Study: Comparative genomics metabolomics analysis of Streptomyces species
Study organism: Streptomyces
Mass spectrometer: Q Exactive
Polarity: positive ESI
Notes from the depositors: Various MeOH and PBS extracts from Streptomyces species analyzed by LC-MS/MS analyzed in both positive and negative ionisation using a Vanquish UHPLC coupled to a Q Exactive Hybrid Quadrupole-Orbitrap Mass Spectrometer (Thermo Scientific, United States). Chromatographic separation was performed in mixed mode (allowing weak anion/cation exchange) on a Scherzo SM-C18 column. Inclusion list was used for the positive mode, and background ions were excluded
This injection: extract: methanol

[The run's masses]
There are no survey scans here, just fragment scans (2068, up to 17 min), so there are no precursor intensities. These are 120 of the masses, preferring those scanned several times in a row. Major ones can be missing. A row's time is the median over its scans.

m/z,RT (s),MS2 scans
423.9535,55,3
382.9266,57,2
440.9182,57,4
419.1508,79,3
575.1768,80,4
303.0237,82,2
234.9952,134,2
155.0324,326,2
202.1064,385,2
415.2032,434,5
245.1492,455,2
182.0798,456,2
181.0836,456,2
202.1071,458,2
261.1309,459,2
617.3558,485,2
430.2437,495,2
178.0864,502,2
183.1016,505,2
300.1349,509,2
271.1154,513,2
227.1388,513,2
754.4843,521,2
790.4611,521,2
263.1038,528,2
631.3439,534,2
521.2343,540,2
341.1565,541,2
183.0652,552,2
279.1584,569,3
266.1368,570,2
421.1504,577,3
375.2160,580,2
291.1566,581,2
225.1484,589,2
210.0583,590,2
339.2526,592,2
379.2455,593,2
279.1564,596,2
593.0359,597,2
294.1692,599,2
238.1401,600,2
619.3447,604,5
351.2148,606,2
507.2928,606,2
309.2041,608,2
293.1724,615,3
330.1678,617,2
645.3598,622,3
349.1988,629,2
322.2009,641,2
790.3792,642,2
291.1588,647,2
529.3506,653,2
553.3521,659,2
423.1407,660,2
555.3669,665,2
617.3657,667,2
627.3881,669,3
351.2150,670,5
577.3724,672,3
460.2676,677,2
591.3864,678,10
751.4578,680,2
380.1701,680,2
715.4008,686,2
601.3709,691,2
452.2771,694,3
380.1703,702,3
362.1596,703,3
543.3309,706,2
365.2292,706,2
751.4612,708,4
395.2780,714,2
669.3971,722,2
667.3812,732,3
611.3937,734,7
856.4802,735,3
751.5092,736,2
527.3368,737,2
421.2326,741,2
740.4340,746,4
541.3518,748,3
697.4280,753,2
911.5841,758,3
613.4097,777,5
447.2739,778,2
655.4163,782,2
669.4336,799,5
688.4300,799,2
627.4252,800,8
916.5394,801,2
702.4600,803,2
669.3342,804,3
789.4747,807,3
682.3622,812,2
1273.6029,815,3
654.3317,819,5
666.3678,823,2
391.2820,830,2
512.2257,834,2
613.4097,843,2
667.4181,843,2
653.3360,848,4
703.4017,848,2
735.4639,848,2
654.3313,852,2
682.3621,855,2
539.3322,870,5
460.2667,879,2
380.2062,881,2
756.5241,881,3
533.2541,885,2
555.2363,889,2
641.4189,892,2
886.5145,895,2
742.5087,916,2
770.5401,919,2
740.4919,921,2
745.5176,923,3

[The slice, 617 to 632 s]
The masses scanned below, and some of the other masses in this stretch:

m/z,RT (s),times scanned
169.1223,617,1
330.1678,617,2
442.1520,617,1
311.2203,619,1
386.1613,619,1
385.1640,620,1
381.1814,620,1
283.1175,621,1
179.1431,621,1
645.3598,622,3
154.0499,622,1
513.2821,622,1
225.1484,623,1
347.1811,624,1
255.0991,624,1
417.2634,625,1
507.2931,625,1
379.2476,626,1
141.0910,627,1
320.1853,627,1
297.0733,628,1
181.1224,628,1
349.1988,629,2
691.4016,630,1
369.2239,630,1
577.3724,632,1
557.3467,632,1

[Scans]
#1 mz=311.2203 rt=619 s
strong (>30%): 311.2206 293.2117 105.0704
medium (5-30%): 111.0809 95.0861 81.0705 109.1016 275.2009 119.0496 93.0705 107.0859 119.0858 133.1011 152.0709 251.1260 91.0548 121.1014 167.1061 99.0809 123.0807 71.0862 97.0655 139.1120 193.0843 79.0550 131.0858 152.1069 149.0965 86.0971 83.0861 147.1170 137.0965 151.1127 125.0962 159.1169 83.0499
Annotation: Losses from the precursor: H2O to 293.2117, 2 H2O to 275.2009. By mass alone: 149.0965 C10H13O+, 147.1170 C11H15+, 139.1120 C9H15O+, 137.0965 C9H13O+, 133.1011 C10H13+, 125.0962 C8H13O+, 123.0807 C8H11O+, 121.1014 C9H13+, 119.0858 C9H11+, 111.0809 C7H11O+, 109.1016 C8H13+, 107.0859 C8H11+, 105.0704 C8H9+, 99.0809 C6H11O+, 97.0655 C6H9O+, 95.0861 C7H11+, 93.0705 C7H9+, 91.0548 C7H7+, 86.0971 C5H12N+, 83.0861 C6H11+, 83.0499 C5H7O+, 81.0705 C6H9+, 71.0862 C5H11+.

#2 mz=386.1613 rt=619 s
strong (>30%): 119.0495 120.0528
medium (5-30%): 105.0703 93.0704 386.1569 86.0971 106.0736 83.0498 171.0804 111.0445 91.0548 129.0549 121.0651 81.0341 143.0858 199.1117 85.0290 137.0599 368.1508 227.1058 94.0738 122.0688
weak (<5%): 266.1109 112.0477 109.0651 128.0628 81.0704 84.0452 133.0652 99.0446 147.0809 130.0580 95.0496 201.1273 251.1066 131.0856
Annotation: Tentative composition C22H20N5O2+.
Annotated peaks: m/z 368.1508 C22H18N5O+ (H2O lost) | m/z 199.1117 C14H15O+ | m/z 171.0804 C12H11O+ | m/z 143.0858 C11H11+ | m/z 137.0599 C8H9O2+ | m/z 121.0651 C8H9O+ | m/z 119.0495 C8H7O+ | m/z 111.0445 C6H7O2+ | m/z 109.0651 C7H9O+ | m/z 105.0703 C8H9+ | m/z 93.0704 C7H9+ | m/z 91.0548 C7H7+ | m/z 85.0290 C4H5O2+ | m/z 83.0498 C5H7O+ | m/z 81.0341 C5H5O+

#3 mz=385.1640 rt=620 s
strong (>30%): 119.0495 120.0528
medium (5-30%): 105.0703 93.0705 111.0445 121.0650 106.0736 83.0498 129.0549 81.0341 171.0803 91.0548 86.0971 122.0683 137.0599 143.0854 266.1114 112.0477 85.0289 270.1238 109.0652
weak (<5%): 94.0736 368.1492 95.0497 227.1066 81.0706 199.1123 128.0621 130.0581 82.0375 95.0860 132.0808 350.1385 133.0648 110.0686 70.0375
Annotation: Likely formula C22H24O6 ([M+H]+, ion C22H25O6+). A better scan would help confirm this.
Annotated peaks: m/z 227.1066 C15H15O2+ | m/z 171.0803 C12H11O+ | m/z 143.0854 C11H11+ | m/z 137.0599 C8H9O2+ | m/z 129.0549 C6H9O3+ | m/z 121.0650 C8H9O+ | m/z 119.0495 C8H7O+ | m/z 111.0445 C6H7O2+ | m/z 109.0652 C7H9O+ | m/z 105.0703 C8H9+ | m/z 95.0497 C6H7O+ | m/z 93.0705 C7H9+ | m/z 91.0548 C7H7+ | m/z 85.0289 C4H5O2+ | m/z 83.0498 C5H7O+ | m/z 81.0341 C5H5O+

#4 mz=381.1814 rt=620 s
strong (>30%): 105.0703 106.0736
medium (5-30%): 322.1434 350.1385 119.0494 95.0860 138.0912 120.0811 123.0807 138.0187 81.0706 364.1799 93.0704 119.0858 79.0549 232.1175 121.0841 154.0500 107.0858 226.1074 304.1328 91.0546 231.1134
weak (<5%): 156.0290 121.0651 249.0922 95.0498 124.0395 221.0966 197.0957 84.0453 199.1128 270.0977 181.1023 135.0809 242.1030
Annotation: Likely formula C22H24N2O4 ([M+H]+, ion C22H25N2O4+).
Annotated peaks: m/z 249.0922 C17H13O2+ | m/z 231.1134 C13H15N2O2+ | m/z 226.1074 C11H16NO4+ | m/z 221.0966 C16H13O+ | m/z 197.0957 C14H13O+ | m/z 156.0290 C6H6NO4+ | m/z 154.0500 C7H8NO3+ | m/z 138.0912 C8H12NO+ | m/z 138.0187 C6H4NO3+ | m/z 124.0395 C6H6NO2+ | m/z 123.0807 C8H11O+ | m/z 121.0651 C8H9O+ | m/z 120.0811 C8H10N+ | m/z 119.0858 C9H11+ | m/z 119.0494 C8H7O+ | m/z 107.0858 C8H11+ | m/z 105.0703 C8H9+ | m/z 95.0860 C7H11+ | m/z 95.0498 C6H7O+ | m/z 93.0704 C7H9+ | m/z 91.0546 C7H7+ | m/z 81.0706 C6H9+ | m/z 79.0549 C6H7+

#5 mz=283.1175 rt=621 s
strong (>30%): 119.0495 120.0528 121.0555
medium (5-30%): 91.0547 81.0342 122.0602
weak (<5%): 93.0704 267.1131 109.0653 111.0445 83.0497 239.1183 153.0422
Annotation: Likely formula C14H18O6 ([M+H]+, ion C14H19O6+). Class: Benzene and substituted derivatives.
Annotated peaks: m/z 119.0495 C8H7O+ | m/z 111.0445 C6H7O2+ | m/z 109.0653 C7H9O+ | m/z 93.0704 C7H9+ | m/z 91.0547 C7H7+ | m/z 83.0497 C5H7O+ | m/z 81.0342 C5H5O+

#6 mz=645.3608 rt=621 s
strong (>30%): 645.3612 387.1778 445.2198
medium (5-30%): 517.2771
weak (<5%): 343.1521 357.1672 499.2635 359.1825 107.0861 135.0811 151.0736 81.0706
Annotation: No annotation.

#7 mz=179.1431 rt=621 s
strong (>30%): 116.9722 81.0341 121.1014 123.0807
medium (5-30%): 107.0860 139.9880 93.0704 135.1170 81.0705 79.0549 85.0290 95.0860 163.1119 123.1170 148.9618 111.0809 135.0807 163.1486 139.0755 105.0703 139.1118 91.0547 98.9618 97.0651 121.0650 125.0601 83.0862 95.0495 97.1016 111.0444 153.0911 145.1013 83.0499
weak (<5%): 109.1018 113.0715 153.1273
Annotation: Composition C12H19O+; not identified further.
Annotated peaks: m/z 163.1119 C11H15O+ (CH4 lost) | m/z 153.1273 C10H17O+ (C2H2 lost) | m/z 145.1013 C11H13+ | m/z 139.1118 C9H15O+ (C3H4 lost) | m/z 135.1170 C10H15+ (C2H4O lost) | m/z 135.0807 C9H11O+ (C3H8 lost) | m/z 123.1170 C9H15+ (C3H4O lost) | m/z 123.0807 C8H11O+ (C4H8 lost) | m/z 121.1014 C9H13+ (C3H6O lost) | m/z 121.0650 C8H9O+ (C4H10 lost) | m/z 111.0809 C7H11O+ (C5H8 lost) | m/z 109.1018 C8H13+ (C4H6O lost) | m/z 107.0860 C8H11+ (C4H8O lost) | m/z 105.0703 C8H9+ (C4H10O lost) | m/z 97.1016 C7H13+ (C5H6O lost) | m/z 97.0651 C6H9O+ (C6H10 lost) | m/z 95.0860 C7H11+ (C5H8O lost) | m/z 95.0495 C6H7O+ (C6H12 lost) | m/z 93.0704 C7H9+ (C5H10O lost) | m/z 91.0547 C7H7+ (C5H12O lost) | m/z 83.0862 C6H11+ (C6H8O lost) | m/z 83.0499 C5H7O+ (C7H12 lost) | m/z 81.0705 C6H9+ (C6H10O lost) | m/z 81.0341 C5H5O+ (C7H14 lost) | m/z 79.0549 C6H7+

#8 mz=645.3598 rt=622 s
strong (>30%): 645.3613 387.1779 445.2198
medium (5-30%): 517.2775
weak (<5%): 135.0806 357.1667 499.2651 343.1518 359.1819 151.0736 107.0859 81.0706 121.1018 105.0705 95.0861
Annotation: By mass alone: 135.0806 C9H11O+. Candidate ion formulas, none certain: C31H53N2O12+ 0.39.

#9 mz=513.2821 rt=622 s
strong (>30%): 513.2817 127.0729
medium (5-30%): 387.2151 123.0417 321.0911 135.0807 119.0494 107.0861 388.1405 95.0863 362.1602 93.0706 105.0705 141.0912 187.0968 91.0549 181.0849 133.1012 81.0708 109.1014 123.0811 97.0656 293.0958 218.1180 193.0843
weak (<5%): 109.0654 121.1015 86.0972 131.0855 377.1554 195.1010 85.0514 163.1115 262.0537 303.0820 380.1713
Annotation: Tentative composition C28H42NaO7+.
Annotated peaks: m/z 513.2817 C28H42NaO7+ precursor | m/z 387.2151 C21H32NaO5+ | m/z 193.0843 C9H14NaO3+ | m/z 187.0968 C9H15O4+ | m/z 181.0849 C8H14NaO3+ | m/z 163.1115 C11H15O+ | m/z 141.0912 C8H13O2+ | m/z 135.0807 C9H11O+ | m/z 133.1012 C10H13+ | m/z 131.0855 C10H11+ | m/z 127.0729 C5H12NaO2+ | m/z 123.0811 C8H11O+ | m/z 123.0417 C5H8NaO2+ | m/z 121.1015 C9H13+ | m/z 119.0494 C8H7O+ | m/z 109.1014 C8H13+ | m/z 109.0654 C7H9O+ | m/z 107.0861 C8H11+ | m/z 105.0705 C8H9+ | m/z 97.0656 C6H9O+ | m/z 95.0863 C7H11+ | m/z 93.0706 C7H9+ | m/z 91.0549 C7H7+ | m/z 81.0708 C6H9+

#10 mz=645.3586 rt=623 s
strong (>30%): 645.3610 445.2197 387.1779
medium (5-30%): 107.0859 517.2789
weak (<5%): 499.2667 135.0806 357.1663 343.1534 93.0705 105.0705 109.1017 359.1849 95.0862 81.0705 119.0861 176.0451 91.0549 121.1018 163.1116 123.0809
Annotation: By mass alone: 135.0806 C9H11O+, 107.0859 C8H11+.

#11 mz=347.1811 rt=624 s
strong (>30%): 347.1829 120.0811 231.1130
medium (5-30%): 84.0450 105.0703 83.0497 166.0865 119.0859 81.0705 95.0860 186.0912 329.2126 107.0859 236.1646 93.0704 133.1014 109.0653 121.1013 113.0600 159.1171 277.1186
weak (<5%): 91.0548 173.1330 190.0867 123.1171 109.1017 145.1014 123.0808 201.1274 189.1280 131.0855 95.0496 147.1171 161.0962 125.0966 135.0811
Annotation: Candidate ion formulas, none certain: C15H27N2O7+ 0.63. The first would be C15H26N2O7 as [M+H]+. If C15H27N2O7+: fragment formulas: 277.1186 C14H17N2O4+, 236.1646 C14H22NO2+, 231.1130 C13H15N2O2+, 201.1274 C14H17O+, 190.0867 C11H12NO2+, 189.1280 C13H17O+, 186.0912 C12H12NO+, 173.1330 C13H17+, 166.0865 C9H12NO2+, 161.0962 C11H13O+, 159.1171 C12H15+, 147.1171 C11H15+, 145.1014 C11H13+, 135.0811 C9H11O+, 133.1014 C10H13+, 131.0855 C10H11+, 125.0966 C8H13O+, 123.1171 C9H15+, 123.0808 C8H11O+, 121.1013 C9H13+, 120.0811 C8H10N+, 119.0859 C9H11+, 113.0600 C6H9O2+, 109.1017 C8H13+, 109.0653 C7H9O+, 107.0859 C8H11+, 105.0703 C8H9+, 95.0860 C7H11+, 95.0496 C6H7O+, 93.0704 C7H9+, 91.0548 C7H7+, 84.0450 C4H6NO+, 83.0497 C5H7O+, 81.0705 C6H9+.

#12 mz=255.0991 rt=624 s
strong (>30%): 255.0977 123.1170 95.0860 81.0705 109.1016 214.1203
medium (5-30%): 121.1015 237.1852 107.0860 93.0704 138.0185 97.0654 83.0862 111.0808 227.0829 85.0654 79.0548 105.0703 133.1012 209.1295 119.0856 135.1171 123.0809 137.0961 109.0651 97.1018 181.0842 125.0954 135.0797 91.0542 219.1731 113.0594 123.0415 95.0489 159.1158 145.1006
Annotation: Candidate ion formulas, none certain: C9H20O6P+ 0.53. The first would be C9H19O6P as [M+H]+. If C9H20O6P+: fragments: 137.0961 C9H13O+, 123.1170 C9H15+, 123.0809 C8H11O+, 121.1015 C9H13+, 119.0856 C9H11+, 113.0594 C6H9O2+, 111.0808 C7H11O+, 109.1016 C8H13+, 109.0651 C7H9O+, 107.0860 C8H11+, 105.0703 C8H9+, 97.1018 C7H13+, 97.0654 C6H9O+, 95.0860 C7H11+, 95.0489 C6H7O+, 93.0704 C7H9+, 91.0542 C7H7+, 85.0654 C5H9O+, 83.0862 C6H11+, 81.0705 C6H9+, 79.0548 C6H7+.

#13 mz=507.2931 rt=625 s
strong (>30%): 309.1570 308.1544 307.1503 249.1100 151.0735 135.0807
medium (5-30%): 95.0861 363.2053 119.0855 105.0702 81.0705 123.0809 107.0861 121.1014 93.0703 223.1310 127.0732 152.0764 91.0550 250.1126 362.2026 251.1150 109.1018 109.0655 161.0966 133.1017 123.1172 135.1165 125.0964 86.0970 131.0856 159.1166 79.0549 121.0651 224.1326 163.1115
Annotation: By mass alone: 135.0807 C9H11O+, 133.1017 C10H13+, 131.0856 C10H11+, 125.0964 C8H13O+, 123.1172 C9H15+, 123.0809 C8H11O+, 121.1014 C9H13+, 121.0651 C8H9O+, 119.0855 C9H11+, 109.1018 C8H13+, 109.0655 C7H9O+, 107.0861 C8H11+, 105.0702 C8H9+, 95.0861 C7H11+, 93.0703 C7H9+, 91.0550 C7H7+, 86.0970 C5H12N+, 81.0705 C6H9+, 79.0549 C6H7+.

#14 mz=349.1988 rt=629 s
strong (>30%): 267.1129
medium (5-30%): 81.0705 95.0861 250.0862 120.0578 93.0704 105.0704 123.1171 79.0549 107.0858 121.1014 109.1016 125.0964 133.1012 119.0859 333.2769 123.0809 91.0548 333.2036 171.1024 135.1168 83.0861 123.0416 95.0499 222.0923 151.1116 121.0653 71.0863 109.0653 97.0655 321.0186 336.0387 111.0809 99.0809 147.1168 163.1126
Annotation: Tentative composition C18H30NaO5+. This spectrum alone may not be enough to confirm it.
Annotated peaks: m/z 171.1024 C9H15O3+ | m/z 163.1126 C11H15O+ | m/z 151.1116 C10H15O+ | m/z 147.1168 C11H15+ | m/z 135.1168 C10H15+ | m/z 133.1012 C10H13+ | m/z 125.0964 C8H13O+ | m/z 123.1171 C9H15+ | m/z 123.0809 C8H11O+ | m/z 123.0416 C5H8NaO2+ | m/z 121.1014 C9H13+ | m/z 121.0653 C8H9O+ | m/z 120.0578 C8H8O+• | m/z 119.0859 C9H11+ | m/z 111.0809 C7H11O+ | m/z 109.1016 C8H13+ | m/z 109.0653 C7H9O+ | m/z 107.0858 C8H11+ | m/z 105.0704 C8H9+ | m/z 99.0809 C6H11O+ | m/z 97.0655 C6H9O+ | m/z 95.0861 C7H11+ | m/z 95.0499 C6H7O+ | m/z 93.0704 C7H9+ | m/z 91.0548 C7H7+ | m/z 83.0861 C6H11+ | m/z 81.0705 C6H9+ | m/z 79.0549 C6H7+ | m/z 71.0863 C5H11+

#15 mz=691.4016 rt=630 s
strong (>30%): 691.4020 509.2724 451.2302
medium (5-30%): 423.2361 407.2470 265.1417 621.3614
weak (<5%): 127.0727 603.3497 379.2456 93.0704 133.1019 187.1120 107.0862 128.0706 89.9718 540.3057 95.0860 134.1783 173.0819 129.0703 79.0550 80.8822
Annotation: Likely formula C36H60O11 ([M+Na]+, ion C36H60NaO11+).
Annotated peaks: m/z 691.4020 C36H60NaO11+ precursor | m/z 621.3614 C32H54NaO10+ (C4H6O lost) | m/z 509.2724 C25H42NaO9+ | m/z 451.2302 C22H36NaO8+ | m/z 423.2361 C21H36NaO7+ | m/z 379.2456 C20H36NaO5+ | m/z 265.1417 C13H22NaO4+ | m/z 187.1120 C13H15O+ | m/z 133.1019 C10H13+ | m/z 127.0727 C5H12NaO2+ | m/z 107.0862 C8H11+ | m/z 93.0704 C7H9+
Ranked candidates for C36H60O11 [M+Na]+: CCC1(C2OC(C3OC(O)(CO)C(C)CC3C)CC2C)CCC(C2(C)CCC3(CC(=O)C(C)C(C(C)C(OC)C(C)C(=O)O)O3)O2)O1, p=0.38 | something else, p=0.62

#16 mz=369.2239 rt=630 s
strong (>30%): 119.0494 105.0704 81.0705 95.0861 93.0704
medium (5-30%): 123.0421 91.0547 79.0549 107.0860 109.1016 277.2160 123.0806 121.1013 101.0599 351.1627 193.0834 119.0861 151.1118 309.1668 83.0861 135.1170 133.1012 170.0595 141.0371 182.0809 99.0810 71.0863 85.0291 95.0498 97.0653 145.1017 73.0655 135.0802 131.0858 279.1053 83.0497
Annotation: By mass alone: 151.1118 C10H15O+, 145.1017 C11H13+, 135.1170 C10H15+, 133.1012 C10H13+, 131.0858 C10H11+, 123.0806 C8H11O+, 121.1013 C9H13+, 119.0861 C9H11+, 109.1016 C8H13+, 107.0860 C8H11+, 105.0704 C8H9+, 101.0599 C5H9O2+, 99.0810 C6H11O+, 97.0653 C6H9O+, 95.0861 C7H11+, 95.0498 C6H7O+, 93.0704 C7H9+, 91.0547 C7H7+, 85.0291 C4H5O2+, 83.0861 C6H11+, 83.0497 C5H7O+, 81.0705 C6H9+, 79.0549 C6H7+.

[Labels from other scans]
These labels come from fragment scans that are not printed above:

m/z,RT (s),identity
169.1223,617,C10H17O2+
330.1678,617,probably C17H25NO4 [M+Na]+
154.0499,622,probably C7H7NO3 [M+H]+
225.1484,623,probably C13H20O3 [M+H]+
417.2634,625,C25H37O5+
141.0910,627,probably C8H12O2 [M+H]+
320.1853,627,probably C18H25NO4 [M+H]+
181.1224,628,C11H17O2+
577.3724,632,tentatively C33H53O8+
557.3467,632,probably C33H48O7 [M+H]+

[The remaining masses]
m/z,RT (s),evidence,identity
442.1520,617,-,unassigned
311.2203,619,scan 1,unassigned
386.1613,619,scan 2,tentatively C22H20N5O2+
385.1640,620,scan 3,probably C22H24O6 [M+H]+
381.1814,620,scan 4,probably C22H24N2O4 [M+H]+
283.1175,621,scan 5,probably C14H18O6 [M+H]+
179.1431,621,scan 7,C12H19O+
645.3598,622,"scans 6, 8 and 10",unassigned
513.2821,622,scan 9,tentatively C28H42NaO7+
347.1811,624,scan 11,unassigned
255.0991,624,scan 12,unassigned
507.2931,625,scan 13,unassigned
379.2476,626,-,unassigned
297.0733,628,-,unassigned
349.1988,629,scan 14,tentatively C18H30NaO5+
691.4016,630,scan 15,probably C36H60O11 [M+Na]+
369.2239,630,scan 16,unassigned